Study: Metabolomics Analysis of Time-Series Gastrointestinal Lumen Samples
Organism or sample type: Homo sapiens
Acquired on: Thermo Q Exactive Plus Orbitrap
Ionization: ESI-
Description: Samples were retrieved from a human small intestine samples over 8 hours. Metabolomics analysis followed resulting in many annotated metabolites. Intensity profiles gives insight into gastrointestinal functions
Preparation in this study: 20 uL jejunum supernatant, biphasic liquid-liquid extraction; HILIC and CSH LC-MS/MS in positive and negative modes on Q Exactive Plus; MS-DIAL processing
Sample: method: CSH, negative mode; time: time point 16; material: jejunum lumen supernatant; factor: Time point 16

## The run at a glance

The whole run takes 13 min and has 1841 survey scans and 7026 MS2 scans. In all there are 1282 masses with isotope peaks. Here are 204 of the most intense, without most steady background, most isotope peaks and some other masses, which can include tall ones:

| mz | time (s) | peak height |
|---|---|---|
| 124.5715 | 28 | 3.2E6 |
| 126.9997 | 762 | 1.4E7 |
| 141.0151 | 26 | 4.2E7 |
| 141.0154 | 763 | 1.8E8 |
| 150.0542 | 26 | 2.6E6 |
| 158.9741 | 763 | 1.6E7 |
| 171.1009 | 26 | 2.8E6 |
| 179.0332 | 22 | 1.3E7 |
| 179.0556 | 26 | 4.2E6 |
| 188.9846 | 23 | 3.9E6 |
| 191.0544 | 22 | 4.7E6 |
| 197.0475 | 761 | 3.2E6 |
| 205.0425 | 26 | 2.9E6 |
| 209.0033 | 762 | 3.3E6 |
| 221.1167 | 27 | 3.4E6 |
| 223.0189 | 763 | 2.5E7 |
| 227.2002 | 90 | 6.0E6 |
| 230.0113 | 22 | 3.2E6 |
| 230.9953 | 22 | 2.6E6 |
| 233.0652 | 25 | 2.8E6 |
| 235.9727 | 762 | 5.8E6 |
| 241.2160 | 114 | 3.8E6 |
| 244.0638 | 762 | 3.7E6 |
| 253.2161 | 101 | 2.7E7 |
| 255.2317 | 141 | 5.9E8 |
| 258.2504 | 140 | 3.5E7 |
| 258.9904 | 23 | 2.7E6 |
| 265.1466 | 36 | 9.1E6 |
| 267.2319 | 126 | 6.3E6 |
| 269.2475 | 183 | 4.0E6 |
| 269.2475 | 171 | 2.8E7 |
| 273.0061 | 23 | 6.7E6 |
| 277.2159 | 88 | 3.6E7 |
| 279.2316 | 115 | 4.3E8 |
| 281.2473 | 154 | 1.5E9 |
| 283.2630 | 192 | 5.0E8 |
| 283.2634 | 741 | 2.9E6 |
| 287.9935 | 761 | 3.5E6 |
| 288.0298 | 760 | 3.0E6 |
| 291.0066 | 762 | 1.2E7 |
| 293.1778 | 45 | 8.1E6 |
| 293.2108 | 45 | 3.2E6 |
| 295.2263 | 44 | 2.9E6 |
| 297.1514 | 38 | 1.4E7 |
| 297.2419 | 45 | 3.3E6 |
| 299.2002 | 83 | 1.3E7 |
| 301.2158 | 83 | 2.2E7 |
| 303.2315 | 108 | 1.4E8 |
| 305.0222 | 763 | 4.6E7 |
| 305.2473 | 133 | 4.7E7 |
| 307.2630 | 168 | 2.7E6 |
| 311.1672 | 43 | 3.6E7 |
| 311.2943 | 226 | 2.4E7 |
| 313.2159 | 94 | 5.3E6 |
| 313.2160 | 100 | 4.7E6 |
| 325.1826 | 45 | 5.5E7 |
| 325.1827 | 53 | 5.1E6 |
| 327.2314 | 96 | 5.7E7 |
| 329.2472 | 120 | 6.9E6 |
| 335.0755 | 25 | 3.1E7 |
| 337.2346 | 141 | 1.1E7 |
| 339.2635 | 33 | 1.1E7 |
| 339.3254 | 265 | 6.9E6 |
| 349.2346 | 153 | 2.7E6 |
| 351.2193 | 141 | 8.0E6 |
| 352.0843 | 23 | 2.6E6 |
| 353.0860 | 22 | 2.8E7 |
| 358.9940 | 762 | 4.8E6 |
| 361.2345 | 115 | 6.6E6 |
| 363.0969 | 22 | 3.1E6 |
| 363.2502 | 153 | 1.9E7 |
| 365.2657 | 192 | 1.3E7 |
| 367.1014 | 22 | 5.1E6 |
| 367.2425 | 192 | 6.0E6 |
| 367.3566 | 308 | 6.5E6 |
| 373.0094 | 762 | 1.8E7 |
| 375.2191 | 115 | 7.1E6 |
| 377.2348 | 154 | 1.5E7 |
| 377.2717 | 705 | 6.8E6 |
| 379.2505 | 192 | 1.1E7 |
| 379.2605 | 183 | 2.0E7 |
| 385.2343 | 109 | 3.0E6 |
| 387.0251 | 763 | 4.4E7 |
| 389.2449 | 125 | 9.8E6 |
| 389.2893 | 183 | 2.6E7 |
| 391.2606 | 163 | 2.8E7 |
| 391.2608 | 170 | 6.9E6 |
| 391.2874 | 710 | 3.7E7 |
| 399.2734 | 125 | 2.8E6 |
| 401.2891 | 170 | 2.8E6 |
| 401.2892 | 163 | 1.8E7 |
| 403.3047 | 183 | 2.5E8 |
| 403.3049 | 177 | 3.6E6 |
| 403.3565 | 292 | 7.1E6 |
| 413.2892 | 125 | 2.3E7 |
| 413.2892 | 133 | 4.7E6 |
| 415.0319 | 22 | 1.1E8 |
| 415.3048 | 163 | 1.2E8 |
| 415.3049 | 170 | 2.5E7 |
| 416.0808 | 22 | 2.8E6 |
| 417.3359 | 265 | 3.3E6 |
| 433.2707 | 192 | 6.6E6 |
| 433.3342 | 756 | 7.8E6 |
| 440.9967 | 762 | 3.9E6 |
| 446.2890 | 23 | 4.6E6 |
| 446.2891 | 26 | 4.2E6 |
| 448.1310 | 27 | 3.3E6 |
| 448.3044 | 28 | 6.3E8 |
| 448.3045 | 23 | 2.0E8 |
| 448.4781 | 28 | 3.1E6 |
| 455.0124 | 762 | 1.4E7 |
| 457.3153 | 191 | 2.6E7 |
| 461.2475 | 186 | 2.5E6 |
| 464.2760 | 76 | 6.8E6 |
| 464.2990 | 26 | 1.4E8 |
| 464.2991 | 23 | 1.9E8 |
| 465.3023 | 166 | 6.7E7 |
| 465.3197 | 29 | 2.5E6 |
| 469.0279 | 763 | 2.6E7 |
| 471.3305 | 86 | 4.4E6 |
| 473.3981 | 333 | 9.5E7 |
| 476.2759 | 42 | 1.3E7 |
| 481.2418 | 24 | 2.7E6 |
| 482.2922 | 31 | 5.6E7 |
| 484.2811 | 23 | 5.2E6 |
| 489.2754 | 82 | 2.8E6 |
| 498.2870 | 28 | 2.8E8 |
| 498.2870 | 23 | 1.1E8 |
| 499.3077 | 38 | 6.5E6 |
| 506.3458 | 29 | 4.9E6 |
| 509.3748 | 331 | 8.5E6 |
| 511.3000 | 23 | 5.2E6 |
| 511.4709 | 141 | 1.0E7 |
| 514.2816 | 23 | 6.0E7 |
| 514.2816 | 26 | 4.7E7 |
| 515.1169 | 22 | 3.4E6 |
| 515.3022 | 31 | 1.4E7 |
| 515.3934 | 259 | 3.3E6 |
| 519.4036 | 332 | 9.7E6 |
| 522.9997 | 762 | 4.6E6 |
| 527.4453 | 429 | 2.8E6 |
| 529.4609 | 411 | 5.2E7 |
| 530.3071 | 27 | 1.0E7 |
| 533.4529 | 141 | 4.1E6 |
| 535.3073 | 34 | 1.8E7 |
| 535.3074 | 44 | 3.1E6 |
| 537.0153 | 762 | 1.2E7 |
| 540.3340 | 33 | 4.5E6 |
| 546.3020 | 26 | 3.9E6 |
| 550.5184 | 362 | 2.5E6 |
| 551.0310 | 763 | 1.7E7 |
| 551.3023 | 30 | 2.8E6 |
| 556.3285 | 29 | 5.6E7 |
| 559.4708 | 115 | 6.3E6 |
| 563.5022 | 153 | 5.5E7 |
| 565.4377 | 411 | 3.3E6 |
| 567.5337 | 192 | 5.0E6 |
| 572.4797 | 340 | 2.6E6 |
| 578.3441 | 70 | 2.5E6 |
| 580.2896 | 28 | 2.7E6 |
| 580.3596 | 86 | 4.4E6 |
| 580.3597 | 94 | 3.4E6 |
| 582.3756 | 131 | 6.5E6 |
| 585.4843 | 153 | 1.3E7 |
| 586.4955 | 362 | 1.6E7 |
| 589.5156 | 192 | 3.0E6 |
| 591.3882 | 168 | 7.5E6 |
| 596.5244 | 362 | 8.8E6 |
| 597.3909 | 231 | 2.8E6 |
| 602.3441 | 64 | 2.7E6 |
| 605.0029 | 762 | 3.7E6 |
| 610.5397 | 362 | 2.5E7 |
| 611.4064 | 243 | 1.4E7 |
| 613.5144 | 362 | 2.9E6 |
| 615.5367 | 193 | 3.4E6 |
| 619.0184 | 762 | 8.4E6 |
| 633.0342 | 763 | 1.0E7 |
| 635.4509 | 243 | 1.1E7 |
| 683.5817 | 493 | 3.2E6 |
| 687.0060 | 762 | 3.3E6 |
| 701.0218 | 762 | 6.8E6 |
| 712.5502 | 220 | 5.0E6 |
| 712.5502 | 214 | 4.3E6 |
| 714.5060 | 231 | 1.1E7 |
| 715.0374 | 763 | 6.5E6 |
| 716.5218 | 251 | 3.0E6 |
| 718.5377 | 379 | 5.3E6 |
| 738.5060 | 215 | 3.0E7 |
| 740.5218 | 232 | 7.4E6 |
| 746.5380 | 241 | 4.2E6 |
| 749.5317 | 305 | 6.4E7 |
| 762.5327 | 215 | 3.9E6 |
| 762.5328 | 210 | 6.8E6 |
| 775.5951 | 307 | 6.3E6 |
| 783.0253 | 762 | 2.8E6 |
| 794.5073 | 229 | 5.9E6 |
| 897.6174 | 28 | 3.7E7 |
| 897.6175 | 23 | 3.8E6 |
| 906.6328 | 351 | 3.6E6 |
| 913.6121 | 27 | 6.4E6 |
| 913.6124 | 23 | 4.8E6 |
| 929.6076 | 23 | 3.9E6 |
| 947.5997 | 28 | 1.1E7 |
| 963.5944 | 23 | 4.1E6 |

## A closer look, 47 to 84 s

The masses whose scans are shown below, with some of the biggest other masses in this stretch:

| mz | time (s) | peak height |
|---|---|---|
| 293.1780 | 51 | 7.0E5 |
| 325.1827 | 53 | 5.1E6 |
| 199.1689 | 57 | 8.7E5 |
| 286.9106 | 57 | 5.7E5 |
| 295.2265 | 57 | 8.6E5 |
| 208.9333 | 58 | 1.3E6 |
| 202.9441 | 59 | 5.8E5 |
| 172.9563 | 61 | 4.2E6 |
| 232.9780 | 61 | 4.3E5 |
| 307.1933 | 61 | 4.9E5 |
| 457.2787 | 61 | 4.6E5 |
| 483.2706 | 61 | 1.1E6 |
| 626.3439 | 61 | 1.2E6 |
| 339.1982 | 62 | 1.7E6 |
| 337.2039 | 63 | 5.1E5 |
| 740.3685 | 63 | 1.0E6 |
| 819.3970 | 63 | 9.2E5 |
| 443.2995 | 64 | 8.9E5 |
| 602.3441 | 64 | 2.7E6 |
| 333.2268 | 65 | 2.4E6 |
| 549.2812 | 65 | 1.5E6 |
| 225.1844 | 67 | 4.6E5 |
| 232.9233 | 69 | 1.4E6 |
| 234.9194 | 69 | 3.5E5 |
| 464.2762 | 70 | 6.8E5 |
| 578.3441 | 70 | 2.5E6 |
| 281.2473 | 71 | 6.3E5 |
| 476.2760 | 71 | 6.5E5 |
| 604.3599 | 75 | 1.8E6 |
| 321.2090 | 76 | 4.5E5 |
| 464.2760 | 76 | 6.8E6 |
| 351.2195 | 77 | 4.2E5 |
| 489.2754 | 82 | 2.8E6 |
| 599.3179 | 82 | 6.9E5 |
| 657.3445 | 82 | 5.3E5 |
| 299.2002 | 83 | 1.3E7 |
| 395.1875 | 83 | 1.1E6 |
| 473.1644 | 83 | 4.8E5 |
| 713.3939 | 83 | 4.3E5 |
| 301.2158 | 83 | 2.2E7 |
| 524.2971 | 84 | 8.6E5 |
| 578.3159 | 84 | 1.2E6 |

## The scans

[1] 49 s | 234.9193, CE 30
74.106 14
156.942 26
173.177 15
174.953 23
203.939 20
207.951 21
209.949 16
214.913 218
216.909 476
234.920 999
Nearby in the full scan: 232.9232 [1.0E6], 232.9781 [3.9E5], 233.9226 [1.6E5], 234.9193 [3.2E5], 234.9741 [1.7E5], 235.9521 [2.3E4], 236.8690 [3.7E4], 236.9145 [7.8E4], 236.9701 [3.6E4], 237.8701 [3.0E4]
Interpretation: Likely inorganic or metal-containing ion. This scan alone may not settle the call. (p = 0.78)

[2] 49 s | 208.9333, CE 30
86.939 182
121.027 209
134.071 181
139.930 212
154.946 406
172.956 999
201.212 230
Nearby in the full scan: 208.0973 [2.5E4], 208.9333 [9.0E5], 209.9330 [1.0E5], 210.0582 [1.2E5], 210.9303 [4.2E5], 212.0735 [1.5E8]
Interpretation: Best ion formula, uncertain: C7H4Cl3O-. This scan alone may not settle the call.

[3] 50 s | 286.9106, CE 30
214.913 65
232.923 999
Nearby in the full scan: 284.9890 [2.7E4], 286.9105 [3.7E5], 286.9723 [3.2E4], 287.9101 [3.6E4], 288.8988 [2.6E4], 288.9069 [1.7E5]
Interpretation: Likely metal adduct ion. (p = 0.62)

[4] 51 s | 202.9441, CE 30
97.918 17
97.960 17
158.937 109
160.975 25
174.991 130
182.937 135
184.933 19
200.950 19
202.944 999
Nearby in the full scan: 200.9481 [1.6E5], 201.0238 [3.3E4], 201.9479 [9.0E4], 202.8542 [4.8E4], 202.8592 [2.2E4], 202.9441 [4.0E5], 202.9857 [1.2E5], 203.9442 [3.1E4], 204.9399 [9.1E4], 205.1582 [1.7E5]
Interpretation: Likely inorganic or metal-containing ion. (p = 0.80)

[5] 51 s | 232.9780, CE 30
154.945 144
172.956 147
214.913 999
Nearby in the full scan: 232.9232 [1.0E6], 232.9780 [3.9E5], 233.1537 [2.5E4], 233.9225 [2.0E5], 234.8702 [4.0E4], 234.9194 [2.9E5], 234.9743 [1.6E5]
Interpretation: Likely inorganic or metal-containing ion. (p = 0.80) The spectrum may be mixed.

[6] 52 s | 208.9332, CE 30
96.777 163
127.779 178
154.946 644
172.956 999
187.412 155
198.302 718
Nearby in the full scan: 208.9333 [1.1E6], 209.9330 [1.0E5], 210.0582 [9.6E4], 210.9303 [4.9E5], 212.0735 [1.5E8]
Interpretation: Best ion formula, uncertain: C7H4Cl3O-. This scan alone may not settle the call. (p = 0.86).
Assigned peaks:
m/z 172.956 C7H3Cl2O- (loss of HCl)

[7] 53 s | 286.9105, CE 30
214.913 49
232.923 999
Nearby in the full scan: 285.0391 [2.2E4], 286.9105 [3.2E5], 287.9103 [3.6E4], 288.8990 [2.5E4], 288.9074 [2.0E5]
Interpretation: Likely metal adduct ion. (p = 0.62)

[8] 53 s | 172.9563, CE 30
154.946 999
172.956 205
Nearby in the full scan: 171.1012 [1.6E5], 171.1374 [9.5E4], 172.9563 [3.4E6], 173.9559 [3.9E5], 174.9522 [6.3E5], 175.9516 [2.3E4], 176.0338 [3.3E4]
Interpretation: Best ion formula, uncertain: C7H3Cl2O-. Possibly formed in the source. (p = 0.83)

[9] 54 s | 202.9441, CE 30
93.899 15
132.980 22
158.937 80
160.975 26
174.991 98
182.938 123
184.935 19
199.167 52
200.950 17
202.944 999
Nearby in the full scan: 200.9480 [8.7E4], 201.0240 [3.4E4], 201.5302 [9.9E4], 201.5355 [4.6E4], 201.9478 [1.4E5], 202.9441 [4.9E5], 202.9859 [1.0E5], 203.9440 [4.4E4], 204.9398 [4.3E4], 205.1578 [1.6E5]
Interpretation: Likely inorganic or metal-containing ion. (p = 0.80)

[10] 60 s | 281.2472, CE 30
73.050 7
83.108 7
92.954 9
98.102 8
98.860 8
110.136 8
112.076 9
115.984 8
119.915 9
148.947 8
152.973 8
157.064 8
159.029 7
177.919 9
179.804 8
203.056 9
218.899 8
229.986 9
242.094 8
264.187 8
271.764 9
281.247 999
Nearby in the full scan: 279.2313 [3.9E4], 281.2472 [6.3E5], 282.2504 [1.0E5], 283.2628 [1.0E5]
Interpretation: Composition C18H33O2-; not identified further. This scan alone may not settle the call.

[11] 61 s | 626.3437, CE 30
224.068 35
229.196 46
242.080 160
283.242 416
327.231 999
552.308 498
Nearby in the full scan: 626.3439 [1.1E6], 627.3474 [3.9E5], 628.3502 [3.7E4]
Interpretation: A weak lead: LPC 22:6, C30H50NO7P, [M+CH3COO]-. (p = 0.53).
Assigned peaks:
m/z 552.308 C29H47NO7P- (loss of C3H6O2)
m/z 327.231 C22H31O2-
m/z 283.242 C21H31-
m/z 229.196 C17H25-

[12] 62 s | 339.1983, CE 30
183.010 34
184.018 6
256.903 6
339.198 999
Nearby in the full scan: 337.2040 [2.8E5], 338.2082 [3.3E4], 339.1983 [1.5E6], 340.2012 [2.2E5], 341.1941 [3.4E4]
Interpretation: Best ion formula, uncertain: C19H31O3S-. This scan alone may not settle the call. (p = 0.73).
Assigned peaks:
m/z 339.198 precursor
m/z 184.018 C8H8O3S-•
m/z 183.010 C8H7O3S-

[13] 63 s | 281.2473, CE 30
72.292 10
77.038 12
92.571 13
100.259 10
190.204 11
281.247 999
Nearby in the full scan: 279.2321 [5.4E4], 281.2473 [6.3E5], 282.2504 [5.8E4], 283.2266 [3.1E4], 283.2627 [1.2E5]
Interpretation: Best ion formula, uncertain: C18H33O2-. This scan alone may not settle the call.

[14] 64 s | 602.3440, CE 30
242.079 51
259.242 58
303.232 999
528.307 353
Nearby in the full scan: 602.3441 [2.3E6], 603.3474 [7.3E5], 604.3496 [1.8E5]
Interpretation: Probably LPC 20:4, C28H50NO7P, as [M+CH3COO]-. (p = 0.82).
Assigned peaks:
m/z 528.307 C27H47NO7P- (loss of C3H6O2)
m/z 303.232 C20H31O2-
m/z 259.242 C19H31-
m/z 242.079 C7H17NO6P-

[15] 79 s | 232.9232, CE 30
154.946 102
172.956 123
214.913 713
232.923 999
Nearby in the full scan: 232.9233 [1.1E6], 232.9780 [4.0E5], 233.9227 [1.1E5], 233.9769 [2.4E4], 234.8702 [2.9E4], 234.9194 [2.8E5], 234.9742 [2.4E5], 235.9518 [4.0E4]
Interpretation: Likely inorganic or metal-containing ion. (p = 0.80)

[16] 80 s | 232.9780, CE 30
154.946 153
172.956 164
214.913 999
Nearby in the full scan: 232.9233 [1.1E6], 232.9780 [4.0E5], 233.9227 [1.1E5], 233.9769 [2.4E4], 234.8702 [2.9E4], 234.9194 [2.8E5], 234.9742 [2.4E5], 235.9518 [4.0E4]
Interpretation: Likely inorganic or metal-containing ion. (p = 0.80) The spectrum may be mixed.

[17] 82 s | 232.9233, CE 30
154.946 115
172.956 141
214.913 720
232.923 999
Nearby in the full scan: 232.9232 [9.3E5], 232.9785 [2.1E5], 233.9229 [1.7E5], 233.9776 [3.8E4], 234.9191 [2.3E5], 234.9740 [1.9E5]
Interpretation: Likely inorganic or metal-containing ion. (p = 0.80)

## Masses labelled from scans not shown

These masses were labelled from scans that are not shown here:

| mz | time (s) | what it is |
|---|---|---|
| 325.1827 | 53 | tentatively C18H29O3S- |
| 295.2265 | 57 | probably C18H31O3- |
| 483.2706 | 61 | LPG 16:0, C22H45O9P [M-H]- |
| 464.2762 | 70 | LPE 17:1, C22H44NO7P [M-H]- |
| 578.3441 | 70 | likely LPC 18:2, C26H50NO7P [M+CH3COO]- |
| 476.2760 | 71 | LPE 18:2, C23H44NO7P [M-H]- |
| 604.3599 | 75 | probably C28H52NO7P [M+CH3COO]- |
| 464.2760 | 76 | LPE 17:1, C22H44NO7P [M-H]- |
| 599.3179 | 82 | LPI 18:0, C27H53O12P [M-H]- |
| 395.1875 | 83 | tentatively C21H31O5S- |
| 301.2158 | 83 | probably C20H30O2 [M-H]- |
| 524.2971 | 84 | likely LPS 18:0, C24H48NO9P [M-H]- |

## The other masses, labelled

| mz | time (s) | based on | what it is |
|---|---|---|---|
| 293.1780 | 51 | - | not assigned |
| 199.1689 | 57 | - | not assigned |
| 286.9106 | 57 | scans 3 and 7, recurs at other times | probably a metal adduct ion (perhaps background, or a peak's tail) |
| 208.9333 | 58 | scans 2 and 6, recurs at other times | tentatively C7H4Cl3O- (perhaps background, or a peak's tail) |
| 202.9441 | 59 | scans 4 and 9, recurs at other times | probably an inorganic or metal-containing ion (perhaps background, or a peak's tail) |
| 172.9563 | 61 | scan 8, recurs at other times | tentatively C7H3Cl2O- (perhaps background, or a peak's tail) |
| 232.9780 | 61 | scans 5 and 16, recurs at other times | probably an inorganic or metal-containing ion (perhaps background, or a peak's tail) |
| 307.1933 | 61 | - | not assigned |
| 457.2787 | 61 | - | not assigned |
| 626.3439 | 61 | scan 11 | tentatively LPC 22:6, C30H50NO7P [M+CH3COO]- |
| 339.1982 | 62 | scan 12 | tentatively C19H31O3S- |
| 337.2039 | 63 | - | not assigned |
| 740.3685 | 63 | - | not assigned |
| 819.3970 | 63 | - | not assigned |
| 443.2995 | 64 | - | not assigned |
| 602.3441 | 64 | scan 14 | likely LPC 20:4, C28H50NO7P [M+CH3COO]- |
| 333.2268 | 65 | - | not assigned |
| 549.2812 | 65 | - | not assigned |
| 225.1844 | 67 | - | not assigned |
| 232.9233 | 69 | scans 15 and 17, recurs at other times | probably an inorganic or metal-containing ion (perhaps background, or a peak's tail) |
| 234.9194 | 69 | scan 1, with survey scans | probably an isotope peak of 232.9233 |
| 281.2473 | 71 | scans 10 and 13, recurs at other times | probably C18H33O2- (perhaps background, or a peak's tail) |
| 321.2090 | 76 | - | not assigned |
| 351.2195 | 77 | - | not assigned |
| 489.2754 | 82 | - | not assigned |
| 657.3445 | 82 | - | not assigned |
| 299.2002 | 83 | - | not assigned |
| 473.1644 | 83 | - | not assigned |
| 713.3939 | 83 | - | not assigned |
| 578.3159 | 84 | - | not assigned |